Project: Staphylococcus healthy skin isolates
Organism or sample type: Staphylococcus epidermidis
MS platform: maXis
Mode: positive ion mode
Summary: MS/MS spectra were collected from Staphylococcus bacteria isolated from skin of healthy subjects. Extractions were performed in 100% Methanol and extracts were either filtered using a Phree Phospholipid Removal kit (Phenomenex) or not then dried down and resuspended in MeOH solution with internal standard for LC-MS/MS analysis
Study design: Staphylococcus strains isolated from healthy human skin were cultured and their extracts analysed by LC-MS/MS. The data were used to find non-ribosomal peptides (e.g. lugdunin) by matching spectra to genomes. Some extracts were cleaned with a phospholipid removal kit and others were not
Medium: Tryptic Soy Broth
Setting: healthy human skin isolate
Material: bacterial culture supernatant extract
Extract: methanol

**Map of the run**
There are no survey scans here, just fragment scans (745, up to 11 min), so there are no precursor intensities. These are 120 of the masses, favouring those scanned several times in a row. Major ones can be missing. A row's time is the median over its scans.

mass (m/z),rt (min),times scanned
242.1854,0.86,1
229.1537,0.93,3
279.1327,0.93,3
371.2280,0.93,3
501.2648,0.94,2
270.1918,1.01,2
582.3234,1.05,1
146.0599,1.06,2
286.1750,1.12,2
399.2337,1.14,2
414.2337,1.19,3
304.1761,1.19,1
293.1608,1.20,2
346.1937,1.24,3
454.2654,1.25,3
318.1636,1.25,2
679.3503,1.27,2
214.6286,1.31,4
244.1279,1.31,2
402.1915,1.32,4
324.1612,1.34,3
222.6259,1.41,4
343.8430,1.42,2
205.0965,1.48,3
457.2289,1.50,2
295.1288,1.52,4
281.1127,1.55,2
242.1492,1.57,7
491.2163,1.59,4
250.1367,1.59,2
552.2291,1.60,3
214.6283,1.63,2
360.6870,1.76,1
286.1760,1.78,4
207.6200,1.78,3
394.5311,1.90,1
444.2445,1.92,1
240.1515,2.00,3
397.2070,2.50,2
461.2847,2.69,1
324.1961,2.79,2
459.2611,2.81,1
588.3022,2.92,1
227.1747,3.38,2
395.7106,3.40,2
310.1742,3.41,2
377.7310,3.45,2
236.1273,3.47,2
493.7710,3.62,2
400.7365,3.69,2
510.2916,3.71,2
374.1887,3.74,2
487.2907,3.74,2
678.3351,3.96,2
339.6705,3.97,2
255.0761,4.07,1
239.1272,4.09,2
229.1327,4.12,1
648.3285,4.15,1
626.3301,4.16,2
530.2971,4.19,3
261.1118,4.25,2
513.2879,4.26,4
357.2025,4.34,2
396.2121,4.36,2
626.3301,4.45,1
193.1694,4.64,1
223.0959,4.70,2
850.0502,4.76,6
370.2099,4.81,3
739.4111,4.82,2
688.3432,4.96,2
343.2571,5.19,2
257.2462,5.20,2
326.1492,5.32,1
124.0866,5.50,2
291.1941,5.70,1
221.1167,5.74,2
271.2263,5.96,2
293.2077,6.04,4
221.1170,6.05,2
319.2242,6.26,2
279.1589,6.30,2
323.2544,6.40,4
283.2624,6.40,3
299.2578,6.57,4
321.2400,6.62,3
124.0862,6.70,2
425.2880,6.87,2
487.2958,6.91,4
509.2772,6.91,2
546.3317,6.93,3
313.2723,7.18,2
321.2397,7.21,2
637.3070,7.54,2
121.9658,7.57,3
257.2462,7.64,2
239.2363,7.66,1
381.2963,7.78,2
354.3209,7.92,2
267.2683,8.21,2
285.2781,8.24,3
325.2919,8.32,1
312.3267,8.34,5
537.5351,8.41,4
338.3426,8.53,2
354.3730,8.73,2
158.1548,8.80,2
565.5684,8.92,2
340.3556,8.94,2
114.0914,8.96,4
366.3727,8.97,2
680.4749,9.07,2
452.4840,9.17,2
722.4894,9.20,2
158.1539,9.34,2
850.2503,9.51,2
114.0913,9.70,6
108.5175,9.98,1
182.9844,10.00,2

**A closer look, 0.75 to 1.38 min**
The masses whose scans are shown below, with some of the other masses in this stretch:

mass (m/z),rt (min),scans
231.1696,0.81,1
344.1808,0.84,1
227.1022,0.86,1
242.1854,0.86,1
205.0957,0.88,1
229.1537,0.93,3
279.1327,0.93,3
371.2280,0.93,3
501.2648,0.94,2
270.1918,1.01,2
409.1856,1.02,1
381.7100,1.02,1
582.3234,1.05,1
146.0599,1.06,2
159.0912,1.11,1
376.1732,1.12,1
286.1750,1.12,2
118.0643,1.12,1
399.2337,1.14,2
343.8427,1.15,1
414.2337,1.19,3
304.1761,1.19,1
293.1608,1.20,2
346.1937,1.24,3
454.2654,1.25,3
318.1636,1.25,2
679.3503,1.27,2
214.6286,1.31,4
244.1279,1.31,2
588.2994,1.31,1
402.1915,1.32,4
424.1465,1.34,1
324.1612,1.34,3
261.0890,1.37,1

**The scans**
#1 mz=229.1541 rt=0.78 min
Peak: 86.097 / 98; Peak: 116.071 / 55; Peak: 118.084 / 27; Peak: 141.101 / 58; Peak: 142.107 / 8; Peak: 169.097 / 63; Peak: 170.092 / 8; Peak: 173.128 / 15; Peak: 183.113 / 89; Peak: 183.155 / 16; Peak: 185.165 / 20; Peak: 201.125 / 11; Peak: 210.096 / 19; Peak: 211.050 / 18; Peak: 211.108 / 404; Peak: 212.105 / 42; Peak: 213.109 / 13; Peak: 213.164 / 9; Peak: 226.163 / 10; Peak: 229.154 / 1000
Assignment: Tentative composition C11H21N2O3+.

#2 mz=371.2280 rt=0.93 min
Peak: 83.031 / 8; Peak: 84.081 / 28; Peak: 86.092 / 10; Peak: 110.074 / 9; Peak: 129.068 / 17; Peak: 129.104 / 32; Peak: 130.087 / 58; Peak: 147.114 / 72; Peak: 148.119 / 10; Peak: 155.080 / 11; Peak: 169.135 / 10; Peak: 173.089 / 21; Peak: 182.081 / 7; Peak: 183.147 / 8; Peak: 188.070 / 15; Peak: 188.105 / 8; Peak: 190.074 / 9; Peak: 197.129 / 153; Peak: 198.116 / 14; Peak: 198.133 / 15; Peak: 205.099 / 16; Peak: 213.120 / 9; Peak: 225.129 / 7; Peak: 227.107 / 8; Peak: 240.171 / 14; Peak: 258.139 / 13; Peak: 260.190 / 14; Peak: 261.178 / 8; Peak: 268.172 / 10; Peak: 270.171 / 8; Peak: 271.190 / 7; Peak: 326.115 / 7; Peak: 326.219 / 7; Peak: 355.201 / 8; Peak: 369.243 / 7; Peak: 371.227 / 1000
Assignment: Tentative composition C17H31N4O5+. A better scan would help confirm this. Confidence 0.80.
Fragment ions:
  84.081 C5H10N+
  129.068 C10H9+
  129.104 C6H13N2O+
  130.087 C6H12NO2+
  147.114 C6H15N2O2+
  155.080 C7H11N2O2+
  169.135 C9H17N2O+
  182.081 C9H12NO3+
  183.147 C10H19N2O+
  188.070 C11H10NO2+
  197.129 C10H17N2O2+
  213.120 C5H17N4O5+
  227.107 C15H15O2+
  240.171 C12H22N3O2+
  261.178 C12H25N2O4+
  270.171 C14H24NO4+
  355.201 C16H27N4O5+ (loss of CH4)
  371.227 precursor

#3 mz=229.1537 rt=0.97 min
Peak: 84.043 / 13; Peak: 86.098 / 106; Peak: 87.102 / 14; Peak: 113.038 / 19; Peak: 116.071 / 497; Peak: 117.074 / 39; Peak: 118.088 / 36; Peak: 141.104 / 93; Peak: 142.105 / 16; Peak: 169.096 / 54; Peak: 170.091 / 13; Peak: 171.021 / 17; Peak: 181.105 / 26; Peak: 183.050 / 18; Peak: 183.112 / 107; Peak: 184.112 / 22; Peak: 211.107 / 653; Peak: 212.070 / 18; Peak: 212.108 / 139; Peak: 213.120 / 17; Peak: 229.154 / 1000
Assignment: Composition C11H21N2O3+; not identified further. A better scan would help confirm this.

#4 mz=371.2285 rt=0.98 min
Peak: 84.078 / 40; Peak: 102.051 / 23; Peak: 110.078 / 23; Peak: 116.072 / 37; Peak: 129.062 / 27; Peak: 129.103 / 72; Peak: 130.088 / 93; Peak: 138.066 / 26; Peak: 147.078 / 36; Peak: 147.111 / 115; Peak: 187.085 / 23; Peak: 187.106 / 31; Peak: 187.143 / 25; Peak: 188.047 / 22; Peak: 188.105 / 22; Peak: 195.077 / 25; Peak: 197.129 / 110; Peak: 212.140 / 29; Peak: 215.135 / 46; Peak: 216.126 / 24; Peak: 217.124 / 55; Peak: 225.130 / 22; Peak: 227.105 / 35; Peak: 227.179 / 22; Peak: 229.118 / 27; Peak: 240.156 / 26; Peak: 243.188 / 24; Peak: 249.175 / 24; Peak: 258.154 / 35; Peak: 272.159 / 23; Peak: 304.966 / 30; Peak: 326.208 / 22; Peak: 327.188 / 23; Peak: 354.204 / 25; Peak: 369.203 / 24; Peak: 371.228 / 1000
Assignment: Tentative composition C17H31N4O5+. A better scan would help confirm this. Confidence 0.76.
Fragment ions:
  116.072 C5H10NO2+
  129.103 C6H13N2O+
  138.066 C6H8N3O+
  147.078 C5H11N2O3+
  147.111 C6H15N2O2+
  187.085 C11H11N2O+
  187.106 C8H15N2O3+
  187.143 C9H19N2O2+
  195.077 C9H11N2O3+
  197.129 C10H17N2O2+
  212.140 C10H18N3O2+
  217.124 C14H17O2+
  229.118 C10H17N2O4+
  243.188 C16H23N2+
  272.159 C12H22N3O4+ (loss of C5H9NO)
  326.208 C16H28N3O4+ (loss of CH3NO)
  327.188 C16H27N2O5+ (loss of CH4N2)
  354.204 C17H28N3O5+ (loss of NH3)
  371.228 precursor

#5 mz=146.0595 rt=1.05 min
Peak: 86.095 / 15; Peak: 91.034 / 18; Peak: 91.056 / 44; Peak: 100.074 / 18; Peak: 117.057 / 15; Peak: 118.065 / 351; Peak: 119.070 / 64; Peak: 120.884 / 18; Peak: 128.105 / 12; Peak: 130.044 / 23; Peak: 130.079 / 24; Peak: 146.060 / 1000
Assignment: Composition C9H8NO+; not identified further. A better scan would help confirm this. Confidence 0.98.
Fragment ions:
  91.056 C7H7+ (loss of C2HNO)
  118.065 C8H8N+ (loss of CO)
  146.060 precursor

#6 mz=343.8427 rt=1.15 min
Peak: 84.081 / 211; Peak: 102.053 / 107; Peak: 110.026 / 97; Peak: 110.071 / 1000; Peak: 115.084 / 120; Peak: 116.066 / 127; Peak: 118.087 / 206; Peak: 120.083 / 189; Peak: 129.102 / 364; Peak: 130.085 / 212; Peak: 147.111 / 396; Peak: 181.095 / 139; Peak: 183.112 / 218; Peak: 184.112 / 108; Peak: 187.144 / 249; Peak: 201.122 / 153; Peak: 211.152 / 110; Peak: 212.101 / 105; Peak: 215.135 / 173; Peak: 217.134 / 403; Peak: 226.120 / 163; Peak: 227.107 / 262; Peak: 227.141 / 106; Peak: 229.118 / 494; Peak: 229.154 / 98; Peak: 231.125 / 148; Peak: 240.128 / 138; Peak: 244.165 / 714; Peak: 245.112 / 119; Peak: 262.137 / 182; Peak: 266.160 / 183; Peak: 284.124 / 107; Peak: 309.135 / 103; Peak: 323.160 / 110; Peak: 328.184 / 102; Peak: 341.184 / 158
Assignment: Fragments with one fitting formula: 118.087 C5H12NO2+, 102.053 C4H8NO2+, 84.081 C5H10N+. Possible markers: 84.081 (lysine or pipecolate immonium).

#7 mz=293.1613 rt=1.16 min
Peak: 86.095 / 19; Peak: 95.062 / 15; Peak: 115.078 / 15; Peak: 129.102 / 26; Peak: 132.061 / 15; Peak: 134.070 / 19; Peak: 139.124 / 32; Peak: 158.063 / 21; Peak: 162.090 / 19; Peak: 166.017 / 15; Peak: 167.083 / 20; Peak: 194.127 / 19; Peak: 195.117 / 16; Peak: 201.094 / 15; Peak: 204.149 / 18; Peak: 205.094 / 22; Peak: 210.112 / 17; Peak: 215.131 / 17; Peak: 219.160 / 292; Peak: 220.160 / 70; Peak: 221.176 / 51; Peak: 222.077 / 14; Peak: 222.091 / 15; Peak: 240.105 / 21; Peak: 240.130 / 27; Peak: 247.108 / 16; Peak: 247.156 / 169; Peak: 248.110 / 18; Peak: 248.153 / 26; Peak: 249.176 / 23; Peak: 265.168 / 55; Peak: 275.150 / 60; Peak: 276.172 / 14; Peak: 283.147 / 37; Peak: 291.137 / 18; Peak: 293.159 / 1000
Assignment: Tentative composition C14H21N4O3+. Confidence 0.78.
Fragment ions:
  86.095 C5H12N+
  95.062 C5H7N2+
  129.102 C6H13N2O+
  134.070 C7H8N3+
  139.124 C8H15N2+
  194.127 C10H16N3O+ (loss of C4H5NO2)
  204.149 C12H18N3+ (loss of C2H3NO3)
  210.112 C11H16NO3+ (loss of C3H5N3)
  219.160 C12H19N4+ (loss of C2H2O3)
  221.176 C12H21N4+ (loss of C2O3)
  247.108 C13H15N2O3+ (loss of CH6N2)
  247.156 C13H19N4O+ (loss of CH2O2)
  265.168 C13H21N4O2+ (loss of CO)
  275.150 C14H19N4O2+ (loss of H2O)
  293.159 precursor

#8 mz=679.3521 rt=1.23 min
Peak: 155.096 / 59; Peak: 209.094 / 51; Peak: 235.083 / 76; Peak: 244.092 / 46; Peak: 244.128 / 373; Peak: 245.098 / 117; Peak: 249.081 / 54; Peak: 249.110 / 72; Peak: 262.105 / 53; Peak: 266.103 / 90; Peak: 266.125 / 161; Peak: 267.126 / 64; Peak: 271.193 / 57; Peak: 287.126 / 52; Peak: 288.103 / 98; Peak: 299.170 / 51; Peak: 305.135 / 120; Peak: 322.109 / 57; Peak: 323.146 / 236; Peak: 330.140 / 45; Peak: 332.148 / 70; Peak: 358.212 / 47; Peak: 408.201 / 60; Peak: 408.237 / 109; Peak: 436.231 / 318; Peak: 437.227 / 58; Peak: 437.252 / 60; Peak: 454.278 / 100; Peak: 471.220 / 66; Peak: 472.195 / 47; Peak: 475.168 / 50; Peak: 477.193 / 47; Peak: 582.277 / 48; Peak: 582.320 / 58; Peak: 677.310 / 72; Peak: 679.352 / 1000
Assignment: Likely formula C29H46N10O9 ([M+H]+, ion C29H47N10O9+). Confidence 0.85. Likely class: Polypeptides. A better scan would help confirm this.
Ranked candidates for C29H46N10O9 [M+H]+:
  CC(C)CC(NC(=O)CNC(=O)C(CCC(N)=O)NC(=O)C(N)Cc1cnc[nH]1)C(=O)N1CCCC1C(=O)NC(CCC(N)=O)C(=O)O: 12%
  CCC(C)C(NC(=O)CNC(=O)C(CCC(N)=O)NC(=O)C(N)Cc1cnc[nH]1)C(=O)N1CCCC1C(=O)NC(CCC(N)=O)C(=O)O (in silico): 3%
  none of these: 85%
Fragment ions:
  582.277 C27H36N9O6+
  679.352 precursor

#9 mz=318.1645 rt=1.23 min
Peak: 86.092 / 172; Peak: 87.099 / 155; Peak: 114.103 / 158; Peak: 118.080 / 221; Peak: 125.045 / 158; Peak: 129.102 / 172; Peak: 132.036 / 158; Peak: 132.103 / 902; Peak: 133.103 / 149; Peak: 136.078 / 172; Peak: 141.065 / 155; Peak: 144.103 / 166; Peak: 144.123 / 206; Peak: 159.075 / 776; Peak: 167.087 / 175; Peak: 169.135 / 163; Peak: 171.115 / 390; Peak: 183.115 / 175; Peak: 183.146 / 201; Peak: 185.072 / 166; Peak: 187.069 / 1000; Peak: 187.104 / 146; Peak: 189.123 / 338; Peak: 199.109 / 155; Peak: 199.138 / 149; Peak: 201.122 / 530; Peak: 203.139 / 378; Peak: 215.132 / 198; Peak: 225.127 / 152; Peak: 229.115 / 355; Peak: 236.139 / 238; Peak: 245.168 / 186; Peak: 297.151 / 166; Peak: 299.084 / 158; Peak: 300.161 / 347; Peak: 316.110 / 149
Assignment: Tentative composition C13H24N3O6+. A better scan would help confirm this. Confidence 0.77.
Ranked candidates for C13H23N3O6 [M+H]+:
  Glu-Gly-Ile, CCC(C)C(NC(=O)CNC(=O)C(N)CCC(=O)O)C(=O)O: 12%
  Glu-Gly-Leu, CC(C)CC(NC(=O)CNC(=O)C(N)CCC(=O)O)C(=O)O: 4%
  none of these: 84%
Fragment ions:
  114.103 C5H12N3+
  125.045 C3H9O5+
  129.102 C6H13N2O+
  132.103 C6H14NO2+
  141.065 C6H9N2O2+
  144.103 C7H14NO2+
  159.075 C6H11N2O3+
  169.135 C9H17N2O+
  185.072 C11H9N2O+
  187.069 C7H11N2O4+
  189.123 C8H17N2O3+
  199.109 C9H15N2O3+
  201.122 C9H17N2O3+
  203.139 C9H19N2O3+
  229.115 C10H17N2O4+ (loss of C3H7NO2)
  236.139 C12H18N3O2+

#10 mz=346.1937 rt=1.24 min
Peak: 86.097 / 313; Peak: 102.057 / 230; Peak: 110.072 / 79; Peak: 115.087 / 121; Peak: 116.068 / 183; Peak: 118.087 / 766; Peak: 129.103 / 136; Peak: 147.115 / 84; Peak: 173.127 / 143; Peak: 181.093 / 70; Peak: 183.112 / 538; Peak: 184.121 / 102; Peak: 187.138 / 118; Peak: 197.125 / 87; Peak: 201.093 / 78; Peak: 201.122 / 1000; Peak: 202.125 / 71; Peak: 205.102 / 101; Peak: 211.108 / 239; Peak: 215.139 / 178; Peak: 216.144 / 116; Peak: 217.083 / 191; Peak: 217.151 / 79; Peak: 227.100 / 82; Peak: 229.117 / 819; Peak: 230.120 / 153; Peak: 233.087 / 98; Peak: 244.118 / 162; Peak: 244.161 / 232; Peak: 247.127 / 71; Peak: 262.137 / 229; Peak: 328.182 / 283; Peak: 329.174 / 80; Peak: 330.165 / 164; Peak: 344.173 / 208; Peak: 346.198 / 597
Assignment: [M+H]+ of C15H27N3O6; a weak lead is Glu-Val-Val, CC(C)C(NC(=O)C(NC(=O)C(N)CCC(=O)O)C(C)C)C(=O)O or something close to it. Confidence 0.50.
Ranked candidates for C15H27N3O6 [M+H]+:
  Glu-Val-Val, CC(C)C(NC(=O)C(NC(=O)C(N)CCC(=O)O)C(C)C)C(=O)O: 36%
  none of these: 64%
Fragment ions:
  86.097 C5H12N+
  102.057 C4H8NO2+
  110.072 C5H8N3+
  115.087 C5H11N2O+
  118.087 C5H12NO2+
  129.103 C6H13N2O+
  147.115 C11H15+
  173.127 C8H17N2O2+
  183.112 C9H15N2O2+
  201.122 C9H17N2O3+
  211.108 C10H15N2O3+
  215.139 C10H19N2O3+
  227.100 C10H15N2O4+
  229.117 C10H17N2O4+
  244.118 C11H18NO5+
  247.127 C10H19N2O5+ (loss of C5H9NO)
  262.137 C10H20N3O5+ (loss of C5H8O)
  330.165 C14H24N3O6+ (loss of CH4)
  346.198 precursor

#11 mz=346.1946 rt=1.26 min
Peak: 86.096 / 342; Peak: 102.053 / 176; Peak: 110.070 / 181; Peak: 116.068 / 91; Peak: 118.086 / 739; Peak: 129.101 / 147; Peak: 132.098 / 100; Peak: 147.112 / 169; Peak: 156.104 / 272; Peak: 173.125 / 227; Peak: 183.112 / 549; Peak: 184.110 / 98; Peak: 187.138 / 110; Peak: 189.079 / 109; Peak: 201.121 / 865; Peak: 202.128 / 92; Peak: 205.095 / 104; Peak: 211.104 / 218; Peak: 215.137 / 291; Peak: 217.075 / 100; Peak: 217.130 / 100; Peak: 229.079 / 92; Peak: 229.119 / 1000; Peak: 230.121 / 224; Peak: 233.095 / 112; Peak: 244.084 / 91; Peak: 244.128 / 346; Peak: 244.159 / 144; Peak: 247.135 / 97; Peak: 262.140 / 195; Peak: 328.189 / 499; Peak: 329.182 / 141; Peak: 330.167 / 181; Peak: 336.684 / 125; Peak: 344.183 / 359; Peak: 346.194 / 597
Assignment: [M+H]+ of C15H27N3O6; a weak lead is Glu-Val-Val, CC(C)C(NC(=O)C(NC(=O)C(N)CCC(=O)O)C(C)C)C(=O)O or something close to it. Confidence 0.50.
Ranked candidates for C15H27N3O6 [M+H]+:
  Glu-Val-Val, CC(C)C(NC(=O)C(NC(=O)C(N)CCC(=O)O)C(C)C)C(=O)O: 36%
  none of these: 64%
Fragment ions:
  86.096 C5H12N+
  102.053 C4H8NO2+
  110.070 C5H8N3+
  118.086 C5H12NO2+
  129.101 C6H13N2O+
  147.112 C6H15N2O2+
  183.112 C9H15N2O2+
  184.110 C13H14N+
  201.121 C9H17N2O3+
  215.137 C10H19N2O3+
  229.119 C10H17N2O4+
  244.084 C10H14NO6+
  244.128 C10H18N3O4+
  262.140 C10H20N3O5+ (loss of C5H8O)
  328.189 C15H26N3O5+ (loss of H2O)
  330.167 C14H24N3O6+ (loss of CH4)
  346.194 precursor

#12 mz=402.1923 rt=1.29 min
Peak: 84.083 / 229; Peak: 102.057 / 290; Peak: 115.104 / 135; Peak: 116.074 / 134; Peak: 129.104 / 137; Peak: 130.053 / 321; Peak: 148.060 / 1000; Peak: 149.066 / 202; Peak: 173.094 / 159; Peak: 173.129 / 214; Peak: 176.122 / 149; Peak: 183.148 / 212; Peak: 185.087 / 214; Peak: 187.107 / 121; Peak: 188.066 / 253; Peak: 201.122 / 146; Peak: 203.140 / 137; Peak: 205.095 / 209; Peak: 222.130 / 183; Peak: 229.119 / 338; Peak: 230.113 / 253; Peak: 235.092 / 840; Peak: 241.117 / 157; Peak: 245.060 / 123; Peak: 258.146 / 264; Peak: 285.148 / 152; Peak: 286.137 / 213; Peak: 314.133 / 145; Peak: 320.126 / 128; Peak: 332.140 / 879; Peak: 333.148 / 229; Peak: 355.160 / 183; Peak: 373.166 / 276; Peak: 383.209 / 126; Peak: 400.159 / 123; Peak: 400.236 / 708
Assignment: Mass differences fit C6H12O6 to 222.130. Fragments with one fitting formula: 102.057 C4H8NO2+.

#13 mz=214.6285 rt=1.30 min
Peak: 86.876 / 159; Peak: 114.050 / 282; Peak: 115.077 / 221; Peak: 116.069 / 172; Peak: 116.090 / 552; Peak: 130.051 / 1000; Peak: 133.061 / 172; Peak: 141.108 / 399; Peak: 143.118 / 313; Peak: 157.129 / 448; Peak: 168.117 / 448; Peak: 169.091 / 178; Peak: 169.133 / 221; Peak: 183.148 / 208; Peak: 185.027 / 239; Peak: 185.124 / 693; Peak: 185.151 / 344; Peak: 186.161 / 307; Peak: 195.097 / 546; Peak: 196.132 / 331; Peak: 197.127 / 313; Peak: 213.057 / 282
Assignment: Not annotated.

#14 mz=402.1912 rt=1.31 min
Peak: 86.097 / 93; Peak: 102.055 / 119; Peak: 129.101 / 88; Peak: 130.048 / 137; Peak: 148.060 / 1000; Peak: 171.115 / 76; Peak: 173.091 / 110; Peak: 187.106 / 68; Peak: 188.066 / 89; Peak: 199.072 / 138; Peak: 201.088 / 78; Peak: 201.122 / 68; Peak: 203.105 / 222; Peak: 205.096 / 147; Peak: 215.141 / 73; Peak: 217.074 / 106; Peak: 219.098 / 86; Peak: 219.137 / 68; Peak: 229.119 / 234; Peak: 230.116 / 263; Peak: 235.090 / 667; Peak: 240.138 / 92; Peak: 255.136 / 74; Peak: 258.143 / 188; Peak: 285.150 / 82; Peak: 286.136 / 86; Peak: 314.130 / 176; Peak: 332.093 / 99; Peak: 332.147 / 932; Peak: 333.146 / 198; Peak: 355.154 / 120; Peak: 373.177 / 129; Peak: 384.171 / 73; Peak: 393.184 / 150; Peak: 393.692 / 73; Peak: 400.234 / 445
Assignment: Fragments with one fitting formula: 102.055 C4H8NO2+, 86.097 C5H12N+.

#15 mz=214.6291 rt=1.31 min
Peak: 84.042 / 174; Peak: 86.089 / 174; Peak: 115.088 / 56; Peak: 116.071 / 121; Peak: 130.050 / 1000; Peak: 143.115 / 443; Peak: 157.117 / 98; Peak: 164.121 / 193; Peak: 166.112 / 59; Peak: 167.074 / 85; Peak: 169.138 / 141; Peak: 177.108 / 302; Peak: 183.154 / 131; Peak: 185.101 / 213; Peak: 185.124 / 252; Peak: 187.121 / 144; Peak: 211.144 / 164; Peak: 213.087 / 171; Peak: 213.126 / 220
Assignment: Unknown.

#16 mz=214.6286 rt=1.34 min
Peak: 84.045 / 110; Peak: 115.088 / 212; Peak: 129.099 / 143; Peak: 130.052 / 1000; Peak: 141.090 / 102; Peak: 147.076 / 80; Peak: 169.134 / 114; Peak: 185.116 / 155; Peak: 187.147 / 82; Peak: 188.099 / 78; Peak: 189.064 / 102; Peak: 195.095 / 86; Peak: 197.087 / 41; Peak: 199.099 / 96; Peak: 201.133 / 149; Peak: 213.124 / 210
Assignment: No confident match or formula.

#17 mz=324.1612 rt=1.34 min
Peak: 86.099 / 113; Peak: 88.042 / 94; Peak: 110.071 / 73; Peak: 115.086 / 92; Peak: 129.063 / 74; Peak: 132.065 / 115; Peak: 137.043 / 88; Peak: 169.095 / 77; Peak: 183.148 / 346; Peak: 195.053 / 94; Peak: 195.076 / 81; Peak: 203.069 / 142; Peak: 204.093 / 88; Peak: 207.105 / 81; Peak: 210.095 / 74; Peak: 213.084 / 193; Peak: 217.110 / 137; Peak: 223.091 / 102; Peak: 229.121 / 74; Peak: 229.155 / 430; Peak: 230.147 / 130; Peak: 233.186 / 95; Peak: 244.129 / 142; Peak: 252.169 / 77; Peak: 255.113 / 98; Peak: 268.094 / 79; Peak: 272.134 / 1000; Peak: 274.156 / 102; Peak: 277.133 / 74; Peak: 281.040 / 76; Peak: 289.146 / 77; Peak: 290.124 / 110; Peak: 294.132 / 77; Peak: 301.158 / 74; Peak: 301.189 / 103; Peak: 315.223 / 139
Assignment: Fragments with one fitting formula: 132.065 C5H10NO3+, 115.086 C5H11N2O+.

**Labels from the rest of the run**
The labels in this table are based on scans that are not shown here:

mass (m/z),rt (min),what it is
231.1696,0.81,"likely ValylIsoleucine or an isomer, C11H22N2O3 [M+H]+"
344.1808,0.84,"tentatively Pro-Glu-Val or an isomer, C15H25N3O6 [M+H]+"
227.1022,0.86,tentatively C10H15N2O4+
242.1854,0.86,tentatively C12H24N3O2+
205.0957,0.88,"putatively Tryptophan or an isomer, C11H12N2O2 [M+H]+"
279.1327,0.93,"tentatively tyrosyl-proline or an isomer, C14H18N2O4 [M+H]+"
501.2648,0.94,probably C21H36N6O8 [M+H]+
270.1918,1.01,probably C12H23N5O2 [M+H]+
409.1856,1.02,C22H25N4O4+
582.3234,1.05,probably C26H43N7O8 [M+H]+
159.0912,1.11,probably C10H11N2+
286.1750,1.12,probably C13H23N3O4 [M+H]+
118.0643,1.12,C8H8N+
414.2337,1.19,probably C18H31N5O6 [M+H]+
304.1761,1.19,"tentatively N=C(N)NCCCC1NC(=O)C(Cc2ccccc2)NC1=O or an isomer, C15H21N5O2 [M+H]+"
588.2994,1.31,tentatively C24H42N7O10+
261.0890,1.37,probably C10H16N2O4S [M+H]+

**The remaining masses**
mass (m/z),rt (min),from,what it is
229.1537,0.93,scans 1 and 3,tentatively C11H21N2O3+
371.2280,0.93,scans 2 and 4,tentatively C17H31N4O5+
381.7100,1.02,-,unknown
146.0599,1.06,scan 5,probably C9H8NO+
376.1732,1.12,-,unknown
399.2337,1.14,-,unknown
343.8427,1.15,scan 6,unknown
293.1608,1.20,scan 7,tentatively C14H21N4O3+
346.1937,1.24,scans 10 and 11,"tentatively Glu-Val-Val or an isomer, C15H27N3O6 [M+H]+"
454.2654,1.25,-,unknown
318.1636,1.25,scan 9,tentatively C13H24N3O6+
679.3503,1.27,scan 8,probably C29H46N10O9 [M+H]+
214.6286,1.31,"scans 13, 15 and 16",unknown
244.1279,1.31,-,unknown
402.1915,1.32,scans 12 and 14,unknown
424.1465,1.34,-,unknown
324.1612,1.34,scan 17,unknown